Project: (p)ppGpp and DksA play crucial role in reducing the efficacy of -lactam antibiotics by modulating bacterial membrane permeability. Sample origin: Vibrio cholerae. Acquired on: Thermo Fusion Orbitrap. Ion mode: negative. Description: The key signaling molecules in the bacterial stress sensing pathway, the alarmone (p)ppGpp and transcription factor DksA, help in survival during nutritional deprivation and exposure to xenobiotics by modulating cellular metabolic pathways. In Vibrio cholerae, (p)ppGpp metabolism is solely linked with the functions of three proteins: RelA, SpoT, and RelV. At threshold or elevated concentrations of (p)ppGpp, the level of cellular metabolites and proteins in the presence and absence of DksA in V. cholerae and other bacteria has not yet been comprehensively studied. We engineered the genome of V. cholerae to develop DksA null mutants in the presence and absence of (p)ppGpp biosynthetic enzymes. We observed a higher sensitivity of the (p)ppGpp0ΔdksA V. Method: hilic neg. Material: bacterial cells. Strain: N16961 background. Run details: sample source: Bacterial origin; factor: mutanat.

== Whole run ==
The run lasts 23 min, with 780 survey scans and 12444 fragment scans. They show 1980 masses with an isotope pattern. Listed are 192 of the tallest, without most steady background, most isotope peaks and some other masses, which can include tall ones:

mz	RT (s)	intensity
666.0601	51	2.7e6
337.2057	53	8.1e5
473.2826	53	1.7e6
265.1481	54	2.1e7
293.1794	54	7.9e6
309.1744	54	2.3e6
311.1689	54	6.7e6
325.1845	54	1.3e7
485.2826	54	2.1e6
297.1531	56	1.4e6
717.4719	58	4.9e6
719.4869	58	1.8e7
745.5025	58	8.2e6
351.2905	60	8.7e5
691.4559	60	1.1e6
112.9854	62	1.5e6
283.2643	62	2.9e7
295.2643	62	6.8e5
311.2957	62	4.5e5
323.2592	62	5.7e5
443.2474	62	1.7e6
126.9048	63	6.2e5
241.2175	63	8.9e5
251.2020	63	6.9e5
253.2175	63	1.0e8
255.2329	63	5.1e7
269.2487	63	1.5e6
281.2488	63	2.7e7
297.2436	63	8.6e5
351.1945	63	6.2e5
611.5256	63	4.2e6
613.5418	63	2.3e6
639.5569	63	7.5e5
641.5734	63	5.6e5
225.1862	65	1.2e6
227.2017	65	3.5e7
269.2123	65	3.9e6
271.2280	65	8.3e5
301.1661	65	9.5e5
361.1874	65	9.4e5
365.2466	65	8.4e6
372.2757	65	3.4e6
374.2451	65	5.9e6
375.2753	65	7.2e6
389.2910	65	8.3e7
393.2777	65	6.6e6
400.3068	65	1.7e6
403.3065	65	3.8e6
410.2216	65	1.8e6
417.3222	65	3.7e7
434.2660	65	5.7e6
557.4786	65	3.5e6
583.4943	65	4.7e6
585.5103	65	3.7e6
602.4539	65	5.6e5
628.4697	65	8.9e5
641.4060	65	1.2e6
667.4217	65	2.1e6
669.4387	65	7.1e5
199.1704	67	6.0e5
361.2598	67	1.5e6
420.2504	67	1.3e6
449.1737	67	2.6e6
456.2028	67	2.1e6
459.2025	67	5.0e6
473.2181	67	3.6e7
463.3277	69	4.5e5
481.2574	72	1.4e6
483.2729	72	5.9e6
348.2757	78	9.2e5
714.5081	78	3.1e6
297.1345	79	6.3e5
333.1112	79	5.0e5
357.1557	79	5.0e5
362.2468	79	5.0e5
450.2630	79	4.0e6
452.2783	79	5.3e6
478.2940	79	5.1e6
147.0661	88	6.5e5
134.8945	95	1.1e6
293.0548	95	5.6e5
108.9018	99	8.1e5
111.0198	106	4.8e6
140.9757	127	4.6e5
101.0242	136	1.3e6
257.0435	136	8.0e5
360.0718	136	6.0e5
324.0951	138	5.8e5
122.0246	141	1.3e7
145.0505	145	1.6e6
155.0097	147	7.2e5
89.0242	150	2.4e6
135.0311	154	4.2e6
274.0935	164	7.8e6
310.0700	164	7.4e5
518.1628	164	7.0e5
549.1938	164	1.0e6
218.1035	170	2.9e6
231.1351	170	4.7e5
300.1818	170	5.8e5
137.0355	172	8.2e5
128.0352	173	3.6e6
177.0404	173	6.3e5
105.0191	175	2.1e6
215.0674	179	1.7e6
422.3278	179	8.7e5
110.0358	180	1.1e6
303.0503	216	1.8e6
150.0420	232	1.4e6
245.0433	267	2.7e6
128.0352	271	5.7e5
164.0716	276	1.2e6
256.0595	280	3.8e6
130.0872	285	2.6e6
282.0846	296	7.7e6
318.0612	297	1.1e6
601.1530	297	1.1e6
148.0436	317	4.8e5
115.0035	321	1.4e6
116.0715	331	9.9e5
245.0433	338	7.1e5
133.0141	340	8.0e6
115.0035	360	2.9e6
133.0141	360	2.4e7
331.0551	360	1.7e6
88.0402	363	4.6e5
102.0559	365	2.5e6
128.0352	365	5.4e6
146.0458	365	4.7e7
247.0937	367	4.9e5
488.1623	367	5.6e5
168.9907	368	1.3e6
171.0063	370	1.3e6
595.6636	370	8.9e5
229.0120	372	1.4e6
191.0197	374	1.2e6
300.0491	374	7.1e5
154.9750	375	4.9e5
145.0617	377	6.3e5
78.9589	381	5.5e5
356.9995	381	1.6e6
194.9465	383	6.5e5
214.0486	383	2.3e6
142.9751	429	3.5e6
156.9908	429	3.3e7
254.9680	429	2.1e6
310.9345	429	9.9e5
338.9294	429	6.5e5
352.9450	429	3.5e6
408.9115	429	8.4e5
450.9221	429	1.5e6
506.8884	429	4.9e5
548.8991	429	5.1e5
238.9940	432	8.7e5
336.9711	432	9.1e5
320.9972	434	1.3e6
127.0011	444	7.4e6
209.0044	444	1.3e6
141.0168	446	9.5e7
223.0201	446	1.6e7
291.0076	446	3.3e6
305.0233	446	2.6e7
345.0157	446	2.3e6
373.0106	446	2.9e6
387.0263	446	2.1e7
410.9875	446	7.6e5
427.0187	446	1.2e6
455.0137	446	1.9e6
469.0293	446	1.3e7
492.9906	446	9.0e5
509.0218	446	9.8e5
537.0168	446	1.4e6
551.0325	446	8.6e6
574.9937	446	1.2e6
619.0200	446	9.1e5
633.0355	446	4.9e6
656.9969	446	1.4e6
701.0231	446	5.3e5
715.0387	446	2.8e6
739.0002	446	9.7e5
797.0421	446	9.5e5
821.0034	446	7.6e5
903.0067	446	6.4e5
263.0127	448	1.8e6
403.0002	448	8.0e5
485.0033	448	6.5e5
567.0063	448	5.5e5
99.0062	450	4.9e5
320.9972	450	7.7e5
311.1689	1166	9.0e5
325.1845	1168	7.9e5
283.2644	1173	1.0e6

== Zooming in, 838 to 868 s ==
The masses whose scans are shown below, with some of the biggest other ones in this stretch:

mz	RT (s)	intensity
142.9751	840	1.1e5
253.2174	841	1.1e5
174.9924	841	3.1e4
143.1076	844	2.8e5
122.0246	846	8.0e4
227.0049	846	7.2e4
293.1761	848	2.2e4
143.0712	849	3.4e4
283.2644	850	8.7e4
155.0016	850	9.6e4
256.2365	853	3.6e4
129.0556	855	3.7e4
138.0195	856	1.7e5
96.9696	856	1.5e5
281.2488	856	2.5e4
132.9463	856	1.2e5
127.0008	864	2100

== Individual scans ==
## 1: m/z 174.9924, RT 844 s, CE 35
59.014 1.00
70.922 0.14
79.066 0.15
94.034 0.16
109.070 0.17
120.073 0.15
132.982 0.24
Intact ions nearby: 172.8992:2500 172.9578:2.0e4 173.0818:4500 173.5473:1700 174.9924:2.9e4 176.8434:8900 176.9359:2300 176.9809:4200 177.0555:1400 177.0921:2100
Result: Losses from the precursor: C2H2O to 132.982. No confident formula. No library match.

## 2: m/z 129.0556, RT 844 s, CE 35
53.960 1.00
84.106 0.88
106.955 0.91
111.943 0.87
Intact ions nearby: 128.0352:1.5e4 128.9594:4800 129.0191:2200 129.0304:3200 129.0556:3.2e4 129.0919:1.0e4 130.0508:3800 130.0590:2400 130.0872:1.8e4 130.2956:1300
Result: Best ion formula, uncertain: C6H9O3-. A better scan would help confirm this. Some main peaks are unassigned, so the spectrum may be mixed.

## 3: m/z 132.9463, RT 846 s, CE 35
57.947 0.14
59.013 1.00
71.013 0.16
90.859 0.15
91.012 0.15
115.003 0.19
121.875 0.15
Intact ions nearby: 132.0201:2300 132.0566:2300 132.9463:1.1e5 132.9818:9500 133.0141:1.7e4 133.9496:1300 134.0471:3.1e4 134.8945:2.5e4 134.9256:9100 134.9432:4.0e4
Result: No confident formula. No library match.

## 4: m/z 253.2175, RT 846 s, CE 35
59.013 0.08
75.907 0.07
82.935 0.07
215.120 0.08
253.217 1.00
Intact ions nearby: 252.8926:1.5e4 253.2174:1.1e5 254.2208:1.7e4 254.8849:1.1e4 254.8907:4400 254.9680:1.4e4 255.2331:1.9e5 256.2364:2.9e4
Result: Best ion formula, uncertain: C16H29O2-.

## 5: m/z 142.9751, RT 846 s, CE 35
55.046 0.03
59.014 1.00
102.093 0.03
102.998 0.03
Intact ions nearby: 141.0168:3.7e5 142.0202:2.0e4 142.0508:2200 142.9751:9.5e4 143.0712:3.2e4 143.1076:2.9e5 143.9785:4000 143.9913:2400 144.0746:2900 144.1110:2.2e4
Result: Best ion formula, uncertain: C2H4ClO5-. This ion alone may not settle the call. The spectrum may be mixed.

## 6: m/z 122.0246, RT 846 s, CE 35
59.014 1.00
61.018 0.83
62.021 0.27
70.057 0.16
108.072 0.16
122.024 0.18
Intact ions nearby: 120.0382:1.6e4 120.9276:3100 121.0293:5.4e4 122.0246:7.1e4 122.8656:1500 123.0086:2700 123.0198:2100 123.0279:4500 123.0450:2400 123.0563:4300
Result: Best ion formula, uncertain: C6H4NO2-.

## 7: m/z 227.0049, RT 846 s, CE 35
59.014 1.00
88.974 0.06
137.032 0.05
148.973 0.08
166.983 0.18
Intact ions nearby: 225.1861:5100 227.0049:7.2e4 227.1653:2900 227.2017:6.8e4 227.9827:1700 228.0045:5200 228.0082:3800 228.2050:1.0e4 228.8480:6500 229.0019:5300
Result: Losses from the precursor: C2H4O2 to 166.983. Ranked ion formulas (unconfirmed): C6H11O5S2- 0.59. The first would be C6H12O5S2 as [M-H]-. Under C6H11O5S2-: assigned ions: 166.983 C4H7O3S2-, 148.973 C4H5O2S2-, 59.014 C2H3O2-. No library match.

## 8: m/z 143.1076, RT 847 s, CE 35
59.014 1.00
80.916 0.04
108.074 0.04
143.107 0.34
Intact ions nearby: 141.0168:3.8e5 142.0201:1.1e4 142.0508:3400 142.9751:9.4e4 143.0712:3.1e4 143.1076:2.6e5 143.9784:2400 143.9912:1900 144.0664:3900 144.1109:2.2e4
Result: Ion C8H15O2-, likely [M-H]- of C8H16O2; structure open.
Chance of each structure for C8H16O2 [M-H]-: 25% Hexyl acetate, CCCCCCOC(C)=O; 75% other
Peaks: 59.014: C2H3O2- (C6H12 lost); 143.107: C8H15O2- precursor

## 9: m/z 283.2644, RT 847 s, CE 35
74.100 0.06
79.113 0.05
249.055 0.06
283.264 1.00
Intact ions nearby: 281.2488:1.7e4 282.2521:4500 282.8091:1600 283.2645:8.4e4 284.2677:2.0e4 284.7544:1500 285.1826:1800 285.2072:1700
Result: Best ion formula, uncertain: C18H35O2-.

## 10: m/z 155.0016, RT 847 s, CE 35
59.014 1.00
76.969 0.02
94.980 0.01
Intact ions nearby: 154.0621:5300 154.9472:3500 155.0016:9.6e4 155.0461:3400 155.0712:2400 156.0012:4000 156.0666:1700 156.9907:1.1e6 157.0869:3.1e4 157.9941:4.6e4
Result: Best ion formula, uncertain: C3H7O5S-. This spectrum alone may not be enough to confirm it.
Chance of each structure for C3H8O5S [M-H]-: 45% LLQ, O=S(=O)(O)CC(O)CO; 3% 2,2-dihydroxypropane-1-sulfonic acid, CC(O)(O)CS(=O)(=O)O; 52% other
Peaks: 59.014: C2H3O2- (CH4O3S lost)

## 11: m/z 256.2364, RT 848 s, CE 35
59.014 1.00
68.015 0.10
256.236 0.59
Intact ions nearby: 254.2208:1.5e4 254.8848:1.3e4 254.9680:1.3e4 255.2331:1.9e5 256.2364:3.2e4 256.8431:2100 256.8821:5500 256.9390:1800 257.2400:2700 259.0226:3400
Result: Ion C16H31O2-, likely [M-H]- of C16H32O2; structure open. The selected precursor is its M+1 isotope peak.

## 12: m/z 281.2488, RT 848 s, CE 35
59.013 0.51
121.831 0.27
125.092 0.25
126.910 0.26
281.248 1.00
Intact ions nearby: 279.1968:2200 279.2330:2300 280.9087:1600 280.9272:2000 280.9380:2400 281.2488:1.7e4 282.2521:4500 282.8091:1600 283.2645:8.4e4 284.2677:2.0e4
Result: Ion formula C18H33O2-; adduct and structure open.

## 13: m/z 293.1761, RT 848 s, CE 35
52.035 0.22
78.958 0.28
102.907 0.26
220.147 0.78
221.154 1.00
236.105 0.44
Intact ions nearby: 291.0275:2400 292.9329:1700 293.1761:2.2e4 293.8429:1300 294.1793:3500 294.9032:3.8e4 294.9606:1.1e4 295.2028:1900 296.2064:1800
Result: Ranked ion formulas (unconfirmed): C17H25O4- 0.81. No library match.

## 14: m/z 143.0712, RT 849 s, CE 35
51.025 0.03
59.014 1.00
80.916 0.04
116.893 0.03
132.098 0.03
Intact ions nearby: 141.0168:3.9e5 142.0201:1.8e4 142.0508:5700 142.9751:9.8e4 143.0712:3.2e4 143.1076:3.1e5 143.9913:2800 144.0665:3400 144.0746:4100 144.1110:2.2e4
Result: Ion C7H11O3-, likely [M-H]- of C7H12O3; structure open. The spectrum may be mixed.
Peaks: 59.014: C2H3O2- (C5H8O lost)

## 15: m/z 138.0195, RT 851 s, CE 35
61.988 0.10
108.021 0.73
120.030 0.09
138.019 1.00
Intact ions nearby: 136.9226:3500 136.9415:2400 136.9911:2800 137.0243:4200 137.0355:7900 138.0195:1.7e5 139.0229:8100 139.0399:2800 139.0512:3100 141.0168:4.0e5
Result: Best ion formula, uncertain: C6H4NO3-.

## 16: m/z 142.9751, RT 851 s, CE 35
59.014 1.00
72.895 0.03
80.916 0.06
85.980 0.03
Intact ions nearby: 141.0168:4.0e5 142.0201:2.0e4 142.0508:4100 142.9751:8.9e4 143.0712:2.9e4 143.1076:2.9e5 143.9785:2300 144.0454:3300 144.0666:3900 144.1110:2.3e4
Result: Best ion formula, uncertain: C2H4ClO5-. This ion alone may not settle the call. The spectrum may be mixed.

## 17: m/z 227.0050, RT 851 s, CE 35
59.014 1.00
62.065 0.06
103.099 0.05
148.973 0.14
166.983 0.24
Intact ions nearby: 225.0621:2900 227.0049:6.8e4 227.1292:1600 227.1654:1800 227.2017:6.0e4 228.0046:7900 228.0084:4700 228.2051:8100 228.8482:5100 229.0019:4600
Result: Losses from the precursor: C2H4O2 to 166.983. Ranked ion formulas (unconfirmed): C6H11O5S2- 0.58. The first would be C6H12O5S2 as [M-H]-. Under C6H11O5S2-: fragments: 166.983 C4H7O3S2-, 148.973 C4H5O2S2-, 59.014 C2H3O2-. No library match.

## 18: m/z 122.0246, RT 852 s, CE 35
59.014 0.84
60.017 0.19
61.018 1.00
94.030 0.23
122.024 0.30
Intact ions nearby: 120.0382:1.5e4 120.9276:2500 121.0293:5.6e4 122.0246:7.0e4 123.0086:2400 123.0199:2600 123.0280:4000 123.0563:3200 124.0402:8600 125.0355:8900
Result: Ion C6H4NO2-, likely [M-H]- of C6H5NO2; structure open.

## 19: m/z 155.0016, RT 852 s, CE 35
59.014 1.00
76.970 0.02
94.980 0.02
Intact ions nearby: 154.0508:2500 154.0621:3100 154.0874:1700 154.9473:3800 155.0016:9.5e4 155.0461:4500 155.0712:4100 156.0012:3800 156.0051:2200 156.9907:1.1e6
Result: Best ion formula, uncertain: C3H7O5S-. This spectrum alone may not be enough to confirm it.
Chance of each structure for C3H8O5S [M-H]-: 45% LLQ, O=S(=O)(O)CC(O)CO; 3% 2,2-dihydroxypropane-1-sulfonic acid, CC(O)(O)CS(=O)(=O)O; 52% other
Peaks: 59.014: C2H3O2- (CH4O3S lost)

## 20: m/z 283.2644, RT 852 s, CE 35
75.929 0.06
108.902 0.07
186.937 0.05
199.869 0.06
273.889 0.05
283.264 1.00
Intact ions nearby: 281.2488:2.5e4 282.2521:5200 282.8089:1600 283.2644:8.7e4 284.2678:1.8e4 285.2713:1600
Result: Best ion formula, uncertain: C18H35O2-.

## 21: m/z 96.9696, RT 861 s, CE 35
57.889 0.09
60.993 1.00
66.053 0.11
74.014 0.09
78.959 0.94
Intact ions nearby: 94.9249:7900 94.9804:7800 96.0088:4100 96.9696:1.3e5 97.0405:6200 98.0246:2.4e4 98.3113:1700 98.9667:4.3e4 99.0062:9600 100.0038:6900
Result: Best ion formula, uncertain: CH2ClO3-. A better scan would help confirm this.
Peaks: 60.993: CHO3- (HCl lost); 78.959: CClO2- (H2O lost)

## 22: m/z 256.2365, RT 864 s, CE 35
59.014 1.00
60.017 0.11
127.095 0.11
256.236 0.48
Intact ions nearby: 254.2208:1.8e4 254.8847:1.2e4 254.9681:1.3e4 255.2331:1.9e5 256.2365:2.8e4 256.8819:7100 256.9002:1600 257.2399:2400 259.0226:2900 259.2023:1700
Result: Ion formula C16H31O2-; adduct and structure open. The selected precursor is its M+1 isotope peak.

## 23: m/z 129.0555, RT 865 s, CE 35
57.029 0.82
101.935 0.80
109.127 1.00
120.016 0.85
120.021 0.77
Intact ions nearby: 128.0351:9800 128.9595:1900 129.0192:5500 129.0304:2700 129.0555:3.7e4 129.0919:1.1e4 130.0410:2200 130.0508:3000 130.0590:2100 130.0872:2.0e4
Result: Ion formula C6H9O3-; adduct and structure open. A better scan would help confirm this. Some main peaks are unassigned, so the spectrum may be mixed.

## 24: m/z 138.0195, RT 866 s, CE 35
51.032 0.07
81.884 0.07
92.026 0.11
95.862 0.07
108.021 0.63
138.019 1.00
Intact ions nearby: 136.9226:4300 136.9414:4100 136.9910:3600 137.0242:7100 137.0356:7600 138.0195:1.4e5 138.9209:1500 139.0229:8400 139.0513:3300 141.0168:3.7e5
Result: Ion C6H4NO3-, likely [M-H]- of C6H5NO3; structure open.

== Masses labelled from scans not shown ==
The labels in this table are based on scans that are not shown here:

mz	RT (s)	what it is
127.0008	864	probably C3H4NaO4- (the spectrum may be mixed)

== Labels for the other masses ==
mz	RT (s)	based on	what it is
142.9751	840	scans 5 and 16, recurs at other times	tentatively C2H4ClO5- (the spectrum may be mixed) (perhaps background, or a peak's tail)
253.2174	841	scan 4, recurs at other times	tentatively C16H29O2- (perhaps background, or a peak's tail)
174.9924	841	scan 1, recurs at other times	unlabelled (perhaps background, or a peak's tail)
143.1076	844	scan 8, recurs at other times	probably C8H16O2 [M-H]- (perhaps background, or a peak's tail)
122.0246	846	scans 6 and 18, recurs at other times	probably C6H5NO2 [M-H]- (perhaps background, or a peak's tail)
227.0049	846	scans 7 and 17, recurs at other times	unlabelled (perhaps background, or a peak's tail)
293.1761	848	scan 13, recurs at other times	unlabelled (perhaps background, or a peak's tail)
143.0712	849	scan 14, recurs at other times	probably C7H12O3 [M-H]- (the spectrum may be mixed) (perhaps background, or a peak's tail)
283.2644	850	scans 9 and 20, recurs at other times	tentatively C18H35O2- (perhaps background, or a peak's tail)
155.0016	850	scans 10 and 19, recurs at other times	tentatively C3H7O5S- (perhaps background, or a peak's tail)
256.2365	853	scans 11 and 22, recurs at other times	perhaps an isotope peak of C16H31O2- (perhaps background, or a peak's tail)
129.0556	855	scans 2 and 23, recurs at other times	tentatively C6H9O3- (the spectrum may be mixed) (perhaps background, or a peak's tail)
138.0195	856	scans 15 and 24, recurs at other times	probably C6H5NO3 [M-H]- (perhaps background, or a peak's tail)
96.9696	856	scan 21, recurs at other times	tentatively CH2ClO3- (perhaps background, or a peak's tail)
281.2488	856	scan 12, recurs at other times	probably C18H33O2- (perhaps background, or a peak's tail)
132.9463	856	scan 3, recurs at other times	unlabelled (perhaps background, or a peak's tail)